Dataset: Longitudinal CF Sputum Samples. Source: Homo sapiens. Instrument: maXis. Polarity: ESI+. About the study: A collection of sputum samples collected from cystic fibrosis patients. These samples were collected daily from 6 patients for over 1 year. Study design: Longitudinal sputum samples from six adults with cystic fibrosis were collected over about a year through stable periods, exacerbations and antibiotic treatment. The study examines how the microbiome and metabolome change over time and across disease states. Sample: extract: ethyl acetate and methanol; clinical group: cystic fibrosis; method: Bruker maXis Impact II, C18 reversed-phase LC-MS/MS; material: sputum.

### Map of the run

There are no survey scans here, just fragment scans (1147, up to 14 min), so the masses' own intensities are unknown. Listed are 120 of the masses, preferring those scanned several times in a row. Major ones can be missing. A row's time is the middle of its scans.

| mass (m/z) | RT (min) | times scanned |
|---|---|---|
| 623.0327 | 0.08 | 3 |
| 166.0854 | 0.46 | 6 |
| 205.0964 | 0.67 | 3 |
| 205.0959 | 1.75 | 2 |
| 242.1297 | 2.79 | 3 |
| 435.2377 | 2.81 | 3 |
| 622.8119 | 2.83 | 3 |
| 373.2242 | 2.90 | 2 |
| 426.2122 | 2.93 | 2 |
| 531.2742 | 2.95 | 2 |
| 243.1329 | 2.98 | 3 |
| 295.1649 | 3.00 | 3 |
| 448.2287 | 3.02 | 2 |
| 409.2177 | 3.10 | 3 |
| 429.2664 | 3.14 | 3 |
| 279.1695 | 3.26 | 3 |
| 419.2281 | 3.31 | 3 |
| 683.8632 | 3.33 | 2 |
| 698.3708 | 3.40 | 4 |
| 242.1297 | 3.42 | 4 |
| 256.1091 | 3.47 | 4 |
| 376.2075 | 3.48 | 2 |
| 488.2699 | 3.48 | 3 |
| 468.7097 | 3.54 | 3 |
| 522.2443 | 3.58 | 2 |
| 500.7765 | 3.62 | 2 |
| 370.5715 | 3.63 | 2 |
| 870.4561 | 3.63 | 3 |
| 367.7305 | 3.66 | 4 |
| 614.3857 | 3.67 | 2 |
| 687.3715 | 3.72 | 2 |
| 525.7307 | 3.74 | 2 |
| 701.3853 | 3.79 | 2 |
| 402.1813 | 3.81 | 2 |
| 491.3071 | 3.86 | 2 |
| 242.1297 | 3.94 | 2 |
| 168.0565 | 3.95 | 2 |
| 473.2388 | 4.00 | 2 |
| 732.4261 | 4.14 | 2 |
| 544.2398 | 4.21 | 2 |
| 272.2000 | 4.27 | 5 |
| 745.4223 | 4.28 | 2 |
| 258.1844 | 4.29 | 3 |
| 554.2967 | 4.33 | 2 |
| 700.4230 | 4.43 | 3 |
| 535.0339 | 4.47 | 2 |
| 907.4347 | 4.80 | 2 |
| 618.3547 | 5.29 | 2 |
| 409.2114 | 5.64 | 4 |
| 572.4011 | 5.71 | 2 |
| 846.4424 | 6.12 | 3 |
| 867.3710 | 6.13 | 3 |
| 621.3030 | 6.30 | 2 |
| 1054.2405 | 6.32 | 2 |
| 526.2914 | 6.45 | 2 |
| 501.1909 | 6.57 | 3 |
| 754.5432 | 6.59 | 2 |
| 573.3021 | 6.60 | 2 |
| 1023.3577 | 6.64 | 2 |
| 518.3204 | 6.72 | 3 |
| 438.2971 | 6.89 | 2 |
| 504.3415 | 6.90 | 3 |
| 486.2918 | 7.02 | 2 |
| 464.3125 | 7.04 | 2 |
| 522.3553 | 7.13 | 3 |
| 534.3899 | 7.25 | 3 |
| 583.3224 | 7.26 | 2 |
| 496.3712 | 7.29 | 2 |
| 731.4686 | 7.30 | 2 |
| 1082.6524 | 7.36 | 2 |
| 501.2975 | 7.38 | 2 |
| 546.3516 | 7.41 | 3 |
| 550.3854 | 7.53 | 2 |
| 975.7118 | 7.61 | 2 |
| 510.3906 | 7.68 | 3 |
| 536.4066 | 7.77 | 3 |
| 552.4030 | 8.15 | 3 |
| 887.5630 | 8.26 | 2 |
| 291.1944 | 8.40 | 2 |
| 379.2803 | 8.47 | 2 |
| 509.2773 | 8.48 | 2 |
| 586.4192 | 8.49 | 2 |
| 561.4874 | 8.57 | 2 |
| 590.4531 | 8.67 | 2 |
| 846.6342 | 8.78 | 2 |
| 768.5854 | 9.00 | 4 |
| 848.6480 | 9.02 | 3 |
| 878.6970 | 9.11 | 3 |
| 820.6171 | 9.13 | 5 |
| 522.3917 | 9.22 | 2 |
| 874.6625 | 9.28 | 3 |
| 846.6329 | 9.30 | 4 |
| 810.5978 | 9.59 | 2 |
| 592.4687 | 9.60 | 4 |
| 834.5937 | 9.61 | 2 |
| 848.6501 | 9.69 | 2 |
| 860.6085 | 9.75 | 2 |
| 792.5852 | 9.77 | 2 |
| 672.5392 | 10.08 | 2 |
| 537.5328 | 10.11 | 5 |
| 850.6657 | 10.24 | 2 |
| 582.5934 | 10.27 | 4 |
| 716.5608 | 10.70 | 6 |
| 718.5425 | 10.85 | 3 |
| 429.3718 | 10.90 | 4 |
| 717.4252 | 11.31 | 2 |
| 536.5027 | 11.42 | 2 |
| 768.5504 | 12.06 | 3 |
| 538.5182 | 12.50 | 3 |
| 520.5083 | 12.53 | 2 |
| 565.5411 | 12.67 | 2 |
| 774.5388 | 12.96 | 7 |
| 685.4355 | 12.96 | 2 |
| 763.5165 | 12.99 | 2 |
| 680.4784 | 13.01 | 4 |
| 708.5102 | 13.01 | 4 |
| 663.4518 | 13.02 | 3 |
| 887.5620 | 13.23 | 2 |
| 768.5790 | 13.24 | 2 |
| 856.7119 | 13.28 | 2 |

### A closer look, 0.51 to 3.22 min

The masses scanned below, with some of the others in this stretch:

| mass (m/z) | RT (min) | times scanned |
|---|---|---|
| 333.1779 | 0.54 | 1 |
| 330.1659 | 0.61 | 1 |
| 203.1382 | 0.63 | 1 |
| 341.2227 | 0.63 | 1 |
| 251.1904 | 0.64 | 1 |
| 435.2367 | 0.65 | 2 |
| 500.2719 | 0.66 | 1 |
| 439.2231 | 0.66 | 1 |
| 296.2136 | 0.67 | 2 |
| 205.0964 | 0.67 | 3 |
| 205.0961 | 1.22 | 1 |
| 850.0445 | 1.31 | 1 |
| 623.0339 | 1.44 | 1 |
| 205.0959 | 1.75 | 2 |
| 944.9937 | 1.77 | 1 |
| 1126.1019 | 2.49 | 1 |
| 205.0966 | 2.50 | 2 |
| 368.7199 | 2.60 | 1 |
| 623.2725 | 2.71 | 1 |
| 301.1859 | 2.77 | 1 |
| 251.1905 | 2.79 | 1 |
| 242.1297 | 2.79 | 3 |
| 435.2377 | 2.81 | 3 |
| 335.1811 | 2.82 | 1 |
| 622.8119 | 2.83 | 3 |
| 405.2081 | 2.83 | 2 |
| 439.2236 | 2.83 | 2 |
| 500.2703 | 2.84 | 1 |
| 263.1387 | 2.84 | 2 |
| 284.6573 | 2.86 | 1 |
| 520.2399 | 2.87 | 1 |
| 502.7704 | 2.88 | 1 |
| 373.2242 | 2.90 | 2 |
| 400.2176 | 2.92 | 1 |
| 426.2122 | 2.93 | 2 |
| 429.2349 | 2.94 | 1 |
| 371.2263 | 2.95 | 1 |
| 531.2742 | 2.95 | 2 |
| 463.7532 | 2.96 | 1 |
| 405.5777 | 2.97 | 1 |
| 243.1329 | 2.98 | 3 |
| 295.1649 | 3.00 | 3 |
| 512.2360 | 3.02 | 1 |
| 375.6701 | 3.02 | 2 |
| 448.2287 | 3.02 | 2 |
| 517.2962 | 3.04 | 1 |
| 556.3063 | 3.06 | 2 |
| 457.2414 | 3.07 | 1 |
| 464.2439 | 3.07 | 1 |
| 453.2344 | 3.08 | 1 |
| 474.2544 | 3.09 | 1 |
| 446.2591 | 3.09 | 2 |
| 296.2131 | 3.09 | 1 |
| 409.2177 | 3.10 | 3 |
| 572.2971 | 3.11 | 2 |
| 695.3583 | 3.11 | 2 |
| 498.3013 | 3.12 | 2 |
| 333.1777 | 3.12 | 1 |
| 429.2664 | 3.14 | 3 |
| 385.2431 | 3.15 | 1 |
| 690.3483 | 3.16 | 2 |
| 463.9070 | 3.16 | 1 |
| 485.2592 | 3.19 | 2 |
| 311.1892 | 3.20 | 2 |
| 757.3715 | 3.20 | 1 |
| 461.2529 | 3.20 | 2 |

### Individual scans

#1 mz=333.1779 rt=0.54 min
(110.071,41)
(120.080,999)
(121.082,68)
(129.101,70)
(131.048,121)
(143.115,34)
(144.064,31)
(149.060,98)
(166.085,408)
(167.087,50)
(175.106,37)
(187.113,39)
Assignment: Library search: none. No formula scored well. Low-mass fragments fit 129.101 C6H13N2O+, 120.080 C8H10N+. Commonly read as 120.080 (phenylalanine immonium), though other structures fit.

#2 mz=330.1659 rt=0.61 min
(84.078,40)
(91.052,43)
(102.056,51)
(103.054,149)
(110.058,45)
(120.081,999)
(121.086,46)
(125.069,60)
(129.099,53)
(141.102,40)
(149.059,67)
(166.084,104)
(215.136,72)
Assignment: Best ion formula, uncertain: C14H24N3O6+.
Peak assignments: 103.054 C8H7+ | 110.058 C6H8NO+ | 120.081 C8H10N+ | 149.059 C9H9O2+

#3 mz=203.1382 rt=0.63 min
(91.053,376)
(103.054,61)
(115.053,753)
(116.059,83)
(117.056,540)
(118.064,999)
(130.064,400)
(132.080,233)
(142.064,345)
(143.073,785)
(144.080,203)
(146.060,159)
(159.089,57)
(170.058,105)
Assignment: Tentatively Ala-Leu, CC(C)CC(NC(=O)C(C)N)C(=O)O or a related isomer (C9H18N2O3, [M+H]+).

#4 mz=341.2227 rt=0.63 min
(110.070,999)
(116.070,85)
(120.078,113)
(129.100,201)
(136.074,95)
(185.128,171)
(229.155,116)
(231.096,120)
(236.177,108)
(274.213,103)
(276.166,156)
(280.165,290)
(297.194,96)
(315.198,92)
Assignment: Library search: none. No formula scored well. Low-mass fragments fit 116.070 C5H10NO2+, 110.070 C5H8N3+. Commonly read as 110.070 (histidine immonium), though other structures fit.

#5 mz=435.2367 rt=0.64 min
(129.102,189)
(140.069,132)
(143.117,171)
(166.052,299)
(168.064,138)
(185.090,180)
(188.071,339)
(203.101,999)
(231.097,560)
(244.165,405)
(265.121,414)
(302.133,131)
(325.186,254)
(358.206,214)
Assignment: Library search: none. No formula scored well. Low-mass fragments fit 143.117 C7H15N2O+, 129.102 C6H13N2O+.

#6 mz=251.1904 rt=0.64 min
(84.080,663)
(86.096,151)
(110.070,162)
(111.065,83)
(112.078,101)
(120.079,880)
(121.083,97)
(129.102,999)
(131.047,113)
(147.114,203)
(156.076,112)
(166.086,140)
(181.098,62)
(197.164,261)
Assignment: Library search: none. No formula scored well. Low-mass fragments fit 86.096 C5H12N+. Commonly read as 86.096 (leucine or isoleucine immonium), though other structures fit.

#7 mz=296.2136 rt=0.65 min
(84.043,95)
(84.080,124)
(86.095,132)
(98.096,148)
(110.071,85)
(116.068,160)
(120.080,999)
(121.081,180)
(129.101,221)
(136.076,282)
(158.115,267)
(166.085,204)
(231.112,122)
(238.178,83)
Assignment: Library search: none. No formula scored well. Low-mass fragments fit 120.080 C8H10N+, 98.096 C6H12N+, 86.095 C5H12N+, 84.080 C5H10N+. Commonly read as 120.080 (phenylalanine immonium), though other structures fit.

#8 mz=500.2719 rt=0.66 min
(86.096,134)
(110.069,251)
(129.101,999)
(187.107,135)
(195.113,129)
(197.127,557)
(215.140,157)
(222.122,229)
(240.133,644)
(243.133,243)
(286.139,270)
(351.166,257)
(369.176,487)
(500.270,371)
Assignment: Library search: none. No formula scored well. Low-mass fragments fit 86.096 C5H12N+.

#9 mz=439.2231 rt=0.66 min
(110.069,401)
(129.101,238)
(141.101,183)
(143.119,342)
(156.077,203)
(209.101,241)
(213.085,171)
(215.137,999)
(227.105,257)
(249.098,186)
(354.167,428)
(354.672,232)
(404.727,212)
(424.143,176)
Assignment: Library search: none. No formula scored well.

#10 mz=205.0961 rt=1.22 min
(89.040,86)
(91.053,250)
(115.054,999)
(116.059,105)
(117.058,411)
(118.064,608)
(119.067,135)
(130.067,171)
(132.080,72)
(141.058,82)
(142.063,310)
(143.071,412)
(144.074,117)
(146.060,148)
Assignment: C11H13N2O2+; most likely C11H12N2O2 as [M+H]+. No structure assigned. This scan alone may not settle the call.
Chance of each structure for C11H12N2O2 [M+H]+: Tryptophan, NC(Cc1c[nH]c2ccccc12)C(=O)O 13% | other 87%
Peak assignments: 91.053 C7H7+ | 115.054 C9H7+ | 118.064 C8H8N+ | 132.080 C9H10N+ | 146.060 C9H8NO+

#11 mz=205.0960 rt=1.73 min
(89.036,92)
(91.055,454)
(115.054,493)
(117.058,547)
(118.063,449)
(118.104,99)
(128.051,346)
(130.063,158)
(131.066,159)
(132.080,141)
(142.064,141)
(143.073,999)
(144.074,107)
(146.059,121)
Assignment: Best ion formula, uncertain: C11H13N2O2+. This scan alone may not settle the call.

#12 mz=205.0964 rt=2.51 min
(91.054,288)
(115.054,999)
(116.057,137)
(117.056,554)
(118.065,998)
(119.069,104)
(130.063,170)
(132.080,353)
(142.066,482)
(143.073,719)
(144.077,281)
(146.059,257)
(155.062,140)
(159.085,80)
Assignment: The ion is C11H13N2O2+. Class: Indoles and derivatives. This scan alone may not settle the call.
Peak assignments: 91.054 C7H7+ | 115.054 C9H7+ | 117.056 C8H7N+• | 118.065 C8H8N+ | 132.080 C9H10N+ | 146.059 C9H8NO+

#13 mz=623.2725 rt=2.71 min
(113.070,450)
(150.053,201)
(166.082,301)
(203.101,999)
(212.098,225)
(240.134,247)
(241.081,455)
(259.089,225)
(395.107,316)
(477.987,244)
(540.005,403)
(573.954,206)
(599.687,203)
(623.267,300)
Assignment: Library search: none. No formula scored well. Low-mass fragments fit 113.070 C5H9N2O+.

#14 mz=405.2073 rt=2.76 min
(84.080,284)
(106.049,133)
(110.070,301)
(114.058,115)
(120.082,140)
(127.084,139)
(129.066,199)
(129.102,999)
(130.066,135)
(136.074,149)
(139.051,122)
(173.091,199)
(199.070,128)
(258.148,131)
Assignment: Best ion formula, uncertain: C15H29N6O7+. This spectrum alone may not be enough to confirm it.
Peak assignments: 84.080 C5H10N+ | 106.049 C3H8NO3+ | 129.102 C6H13N2O+ | 136.074 C8H10NO+ | 173.091 C7H13N2O3+ | 199.070 C8H11N2O4+

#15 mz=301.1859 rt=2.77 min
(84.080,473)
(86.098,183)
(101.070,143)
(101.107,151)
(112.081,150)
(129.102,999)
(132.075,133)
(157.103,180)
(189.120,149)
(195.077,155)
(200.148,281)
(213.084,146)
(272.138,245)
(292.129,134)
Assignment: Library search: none. No formula scored well. Low-mass fragments fit 129.102 C6H13N2O+, 101.107 C5H13N2+, 101.070 C4H9N2O+, 84.080 C5H10N+. Commonly read as 84.080 (lysine or pipecolate immonium), though other structures fit.

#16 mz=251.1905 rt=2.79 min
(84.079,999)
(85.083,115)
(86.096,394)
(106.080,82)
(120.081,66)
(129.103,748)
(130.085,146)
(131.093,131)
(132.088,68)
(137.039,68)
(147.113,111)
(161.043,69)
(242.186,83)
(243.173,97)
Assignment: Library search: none. No formula scored well. Low-mass fragments fit 86.096 C5H12N+. Commonly read as 86.096 (leucine or isoleucine immonium), though other structures fit.

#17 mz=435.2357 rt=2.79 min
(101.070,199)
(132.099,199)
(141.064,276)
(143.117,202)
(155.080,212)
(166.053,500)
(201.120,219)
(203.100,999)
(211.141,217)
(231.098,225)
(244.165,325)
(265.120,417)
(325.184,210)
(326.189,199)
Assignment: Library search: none. No formula scored well. Low-mass fragments fit 101.070 C4H9N2O+.

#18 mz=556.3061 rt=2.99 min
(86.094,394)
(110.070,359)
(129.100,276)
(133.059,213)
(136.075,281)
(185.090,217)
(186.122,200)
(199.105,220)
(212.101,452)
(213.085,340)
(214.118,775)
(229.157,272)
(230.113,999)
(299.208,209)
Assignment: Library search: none. No formula scored well. Low-mass fragments fit 136.075 C8H10NO+. Commonly read as 136.075 (tyrosine immonium), though other structures fit.

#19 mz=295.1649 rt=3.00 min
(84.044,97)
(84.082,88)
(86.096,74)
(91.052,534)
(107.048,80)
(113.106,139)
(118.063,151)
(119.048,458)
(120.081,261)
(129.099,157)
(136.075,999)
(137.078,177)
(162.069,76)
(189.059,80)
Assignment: C15H23N2O4+; most likely C15H22N2O4 as [M+H]+. No structure assigned. Class: Carboxylic acids and derivatives.
Peak assignments: 84.044 C4H6NO+ | 86.096 C5H12N+ | 107.048 C7H7O+ | 119.048 C8H7O+ | 120.081 C8H10N+ | 136.075 C8H10NO+

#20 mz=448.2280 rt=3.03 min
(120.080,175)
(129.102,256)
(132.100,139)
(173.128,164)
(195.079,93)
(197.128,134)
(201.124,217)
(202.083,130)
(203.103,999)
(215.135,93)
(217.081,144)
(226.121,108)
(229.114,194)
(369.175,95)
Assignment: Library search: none. No formula scored well. Low-mass fragments fit 173.128 C8H17N2O2+, 129.102 C6H13N2O+, 120.080 C8H10N+. Commonly read as 120.080 (phenylalanine immonium), though other structures fit.

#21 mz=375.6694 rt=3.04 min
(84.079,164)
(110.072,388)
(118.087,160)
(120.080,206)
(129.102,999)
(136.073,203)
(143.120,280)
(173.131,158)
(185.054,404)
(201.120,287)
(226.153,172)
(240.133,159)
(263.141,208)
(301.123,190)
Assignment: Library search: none. No formula scored well. Low-mass fragments fit 173.131 C13H17+, 129.102 C6H13N2O+, 120.080 C8H10N+. Commonly read as 120.080 (phenylalanine immonium), though other structures fit.

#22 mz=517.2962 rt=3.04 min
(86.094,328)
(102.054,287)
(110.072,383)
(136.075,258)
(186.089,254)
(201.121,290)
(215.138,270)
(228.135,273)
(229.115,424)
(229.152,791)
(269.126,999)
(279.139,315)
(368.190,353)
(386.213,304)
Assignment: C22H41N6O8+; most likely C22H40N6O8 as [M+H]+. No structure assigned. This scan alone may not settle the call.
Peak assignments: 102.054 C4H8NO2+ | 136.075 C8H10NO+ | 186.089 C10H10N4+• | 201.121 C9H17N2O3+ | 215.138 C10H19N2O3+ | 229.115 C8H15N5O3+• | 269.126 C16H17N2O2+ | 279.139 C8H19N6O5+ | 368.190 C16H26N5O5+ | 386.213 C17H30N4O6+•

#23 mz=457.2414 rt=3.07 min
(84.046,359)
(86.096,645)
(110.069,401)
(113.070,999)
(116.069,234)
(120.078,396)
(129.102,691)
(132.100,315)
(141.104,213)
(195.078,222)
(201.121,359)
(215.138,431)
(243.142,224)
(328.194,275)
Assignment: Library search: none. No formula scored well. Low-mass fragments fit 129.102 C6H13N2O+, 116.069 C5H10NO2+, 113.070 C5H9N2O+, 86.096 C5H12N+. Commonly read as 86.096 (leucine or isoleucine immonium), though other structures fit.

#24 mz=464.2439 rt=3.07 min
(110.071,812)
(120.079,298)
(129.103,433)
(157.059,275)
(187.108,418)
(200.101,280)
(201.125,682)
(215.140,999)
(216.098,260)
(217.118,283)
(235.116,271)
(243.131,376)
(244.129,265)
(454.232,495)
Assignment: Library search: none. No formula scored well. Low-mass fragments fit 157.059 C6H9N2O3+, 120.079 C8H10N+. Commonly read as 120.079 (phenylalanine immonium), though other structures fit.

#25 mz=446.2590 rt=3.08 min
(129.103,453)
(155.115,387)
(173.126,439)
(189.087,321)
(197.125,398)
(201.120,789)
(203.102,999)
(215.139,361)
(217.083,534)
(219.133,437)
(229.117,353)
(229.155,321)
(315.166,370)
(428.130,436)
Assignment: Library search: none. No formula scored well.

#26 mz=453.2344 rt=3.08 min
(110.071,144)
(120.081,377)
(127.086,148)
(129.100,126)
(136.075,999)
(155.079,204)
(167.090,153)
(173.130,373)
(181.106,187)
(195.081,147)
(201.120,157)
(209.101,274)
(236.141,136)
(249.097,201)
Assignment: Best ion formula, uncertain: C21H33N4O7+. This scan alone may not settle the call.
Chance of each structure for C21H32N4O7 [M+H]+: CC(C)CC(NC(=O)C(N)CO)C(=O)NC(Cc1ccc(O)cc1)C(=O)NC(C)C(=O)O 24% | other 76%
Peak assignments: 110.071 C5H8N3+ | 120.081 C8H10N+ | 127.086 C6H11N2O+ | 136.075 C8H10NO+ | 167.090 C6H15O5+ | 181.106 C7H17O5+ | 236.141 C17H18N+

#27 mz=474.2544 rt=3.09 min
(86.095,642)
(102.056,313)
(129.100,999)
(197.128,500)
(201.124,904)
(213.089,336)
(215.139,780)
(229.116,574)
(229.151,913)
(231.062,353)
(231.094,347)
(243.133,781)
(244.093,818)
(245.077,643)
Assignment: Best ion formula, uncertain: C20H36N5O8+. This scan alone may not settle the call.
Peak assignments: 86.095 C5H12N+ | 197.128 C10H17N2O2+ | 201.124 C12H15N3+• | 213.089 C14H13O2+ | 229.116 C10H17N2O4+ | 231.062 C11H9N3O3+• | 231.094 C7H13N5O4+• | 243.133 C11H19N2O4+ | 245.077 C12H11N3O3+•

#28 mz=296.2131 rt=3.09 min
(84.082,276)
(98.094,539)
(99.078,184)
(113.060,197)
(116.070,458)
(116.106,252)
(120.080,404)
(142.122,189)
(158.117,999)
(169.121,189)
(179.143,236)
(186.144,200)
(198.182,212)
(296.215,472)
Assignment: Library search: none. No formula scored well. Low-mass fragments fit 120.080 C8H10N+. Commonly read as 120.080 (phenylalanine immonium), though other structures fit.

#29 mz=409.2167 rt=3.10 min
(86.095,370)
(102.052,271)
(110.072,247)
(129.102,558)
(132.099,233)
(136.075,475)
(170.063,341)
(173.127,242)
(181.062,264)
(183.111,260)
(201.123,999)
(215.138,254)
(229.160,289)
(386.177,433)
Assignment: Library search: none. No formula scored well. Low-mass fragments fit 136.075 C8H10NO+, 129.102 C6H13N2O+, 86.095 C5H12N+. Commonly read as 136.075 (tyrosine immonium), 86.095 (leucine or isoleucine immonium), though other structures fit.

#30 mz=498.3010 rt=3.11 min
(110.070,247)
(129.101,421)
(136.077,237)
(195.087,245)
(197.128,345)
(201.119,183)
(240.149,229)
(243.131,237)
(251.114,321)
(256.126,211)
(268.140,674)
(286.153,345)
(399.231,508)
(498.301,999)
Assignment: C22H40N7O6+; most likely C22H39N7O6 as [M+H]+. No structure assigned. This scan alone may not settle the call.
Chance of each structure for C22H39N7O6 [M+H]+: CC(C)CC(NC(=O)C(CCCNC(=N)N)NC(=O)C1CCC(=O)N1)C(=O)NC(C(=O)O)C(C)C (in silico) 10% | CCC(C)C(NC(=O)C(CCCNC(=N)N)NC(=O)C1CCC(=O)N1)C(=O)NC(C(=O)O)C(C)C (in silico) 4% | other 86%
Peak assignments: 110.070 C5H8N3+ | 129.101 C6H13N2O+ | 195.087 C8H11N4O2+ | 197.128 C10H17N2O2+ | 240.149 C17H20O+• | 243.131 C9H17N5O3+• | 399.231 C17H31N6O5+ | 498.301 C22H40N7O6+ (precursor)

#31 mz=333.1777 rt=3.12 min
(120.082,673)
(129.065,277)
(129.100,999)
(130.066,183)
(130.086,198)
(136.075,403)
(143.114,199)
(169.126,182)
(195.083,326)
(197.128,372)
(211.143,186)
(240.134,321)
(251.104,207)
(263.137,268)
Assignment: Best ion formula, uncertain: C16H26N2NaO4+. This scan alone may not settle the call.

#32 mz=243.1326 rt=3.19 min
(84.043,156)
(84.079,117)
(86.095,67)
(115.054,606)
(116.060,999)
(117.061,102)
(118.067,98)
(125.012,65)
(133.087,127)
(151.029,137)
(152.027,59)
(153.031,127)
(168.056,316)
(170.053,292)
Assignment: C11H19N2O4+; most likely C11H18N2O4 as [M+H]+. No structure assigned. Class: Carboxylic acids and derivatives. This scan alone may not settle the call.
Chance of each structure for C11H18N2O4 [M+H]+: Pyroglutamylleucine, CC(C)CC(NC(=O)C1CCC(=O)N1)C(=O)O 10% | other 90%
Peak assignments: 115.054 C9H7+ | 116.060 C9H8+• | 133.087 C9H11N+•

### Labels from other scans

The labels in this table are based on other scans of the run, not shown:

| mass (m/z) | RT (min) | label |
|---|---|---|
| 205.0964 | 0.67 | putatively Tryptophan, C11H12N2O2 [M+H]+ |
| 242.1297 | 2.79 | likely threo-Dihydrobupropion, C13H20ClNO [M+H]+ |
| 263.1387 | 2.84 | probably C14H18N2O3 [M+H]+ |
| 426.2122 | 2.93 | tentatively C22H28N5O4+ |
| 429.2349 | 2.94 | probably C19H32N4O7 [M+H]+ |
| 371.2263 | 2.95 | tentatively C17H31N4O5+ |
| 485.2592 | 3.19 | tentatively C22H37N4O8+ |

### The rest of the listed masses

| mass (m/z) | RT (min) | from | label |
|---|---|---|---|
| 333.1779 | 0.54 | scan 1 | unknown |
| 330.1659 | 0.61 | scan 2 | tentatively C14H24N3O6+ |
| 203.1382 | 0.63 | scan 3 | tentatively Ala-Leu or an isomer, C9H18N2O3 [M+H]+ |
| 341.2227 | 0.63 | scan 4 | unknown |
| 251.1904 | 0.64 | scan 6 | unknown |
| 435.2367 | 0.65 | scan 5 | unknown |
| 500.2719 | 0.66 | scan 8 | unknown |
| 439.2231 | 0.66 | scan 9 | unknown |
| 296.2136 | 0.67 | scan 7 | unknown |
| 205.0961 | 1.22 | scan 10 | probably C11H12N2O2 [M+H]+ |
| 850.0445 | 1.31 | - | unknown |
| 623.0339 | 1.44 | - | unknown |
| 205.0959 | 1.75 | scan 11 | tentatively C11H13N2O2+ |
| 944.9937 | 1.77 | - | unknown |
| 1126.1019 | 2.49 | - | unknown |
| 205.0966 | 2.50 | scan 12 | probably C11H13N2O2+ |
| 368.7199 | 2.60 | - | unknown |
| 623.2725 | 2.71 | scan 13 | unknown |
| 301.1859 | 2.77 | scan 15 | unknown |
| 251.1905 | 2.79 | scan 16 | unknown |
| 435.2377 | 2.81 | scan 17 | unknown |
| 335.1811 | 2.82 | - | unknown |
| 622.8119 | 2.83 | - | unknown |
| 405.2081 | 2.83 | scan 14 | tentatively C15H29N6O7+ |
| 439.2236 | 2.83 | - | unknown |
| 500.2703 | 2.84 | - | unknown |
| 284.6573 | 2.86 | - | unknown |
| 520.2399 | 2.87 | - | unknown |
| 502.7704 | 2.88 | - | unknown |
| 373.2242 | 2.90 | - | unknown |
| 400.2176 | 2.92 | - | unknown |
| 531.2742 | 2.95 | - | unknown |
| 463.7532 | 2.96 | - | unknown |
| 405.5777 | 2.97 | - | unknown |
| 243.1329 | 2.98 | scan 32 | probably C11H18N2O4 [M+H]+ |
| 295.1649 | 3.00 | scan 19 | probably C15H22N2O4 [M+H]+ |
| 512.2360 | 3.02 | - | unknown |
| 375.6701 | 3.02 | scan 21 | unknown |
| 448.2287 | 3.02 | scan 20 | unknown |
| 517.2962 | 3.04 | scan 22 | probably C22H40N6O8 [M+H]+ |
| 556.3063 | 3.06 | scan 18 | unknown |
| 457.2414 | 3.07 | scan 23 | unknown |
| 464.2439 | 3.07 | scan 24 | unknown |
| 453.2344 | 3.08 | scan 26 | tentatively C21H33N4O7+ |
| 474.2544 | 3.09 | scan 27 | tentatively C20H36N5O8+ |
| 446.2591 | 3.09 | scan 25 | unknown |
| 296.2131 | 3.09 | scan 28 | unknown |
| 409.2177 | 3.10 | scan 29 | unknown |
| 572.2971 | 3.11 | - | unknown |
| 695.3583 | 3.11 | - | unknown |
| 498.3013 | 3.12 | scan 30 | probably C22H39N7O6 [M+H]+ |
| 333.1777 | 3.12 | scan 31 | tentatively C16H26N2NaO4+ |
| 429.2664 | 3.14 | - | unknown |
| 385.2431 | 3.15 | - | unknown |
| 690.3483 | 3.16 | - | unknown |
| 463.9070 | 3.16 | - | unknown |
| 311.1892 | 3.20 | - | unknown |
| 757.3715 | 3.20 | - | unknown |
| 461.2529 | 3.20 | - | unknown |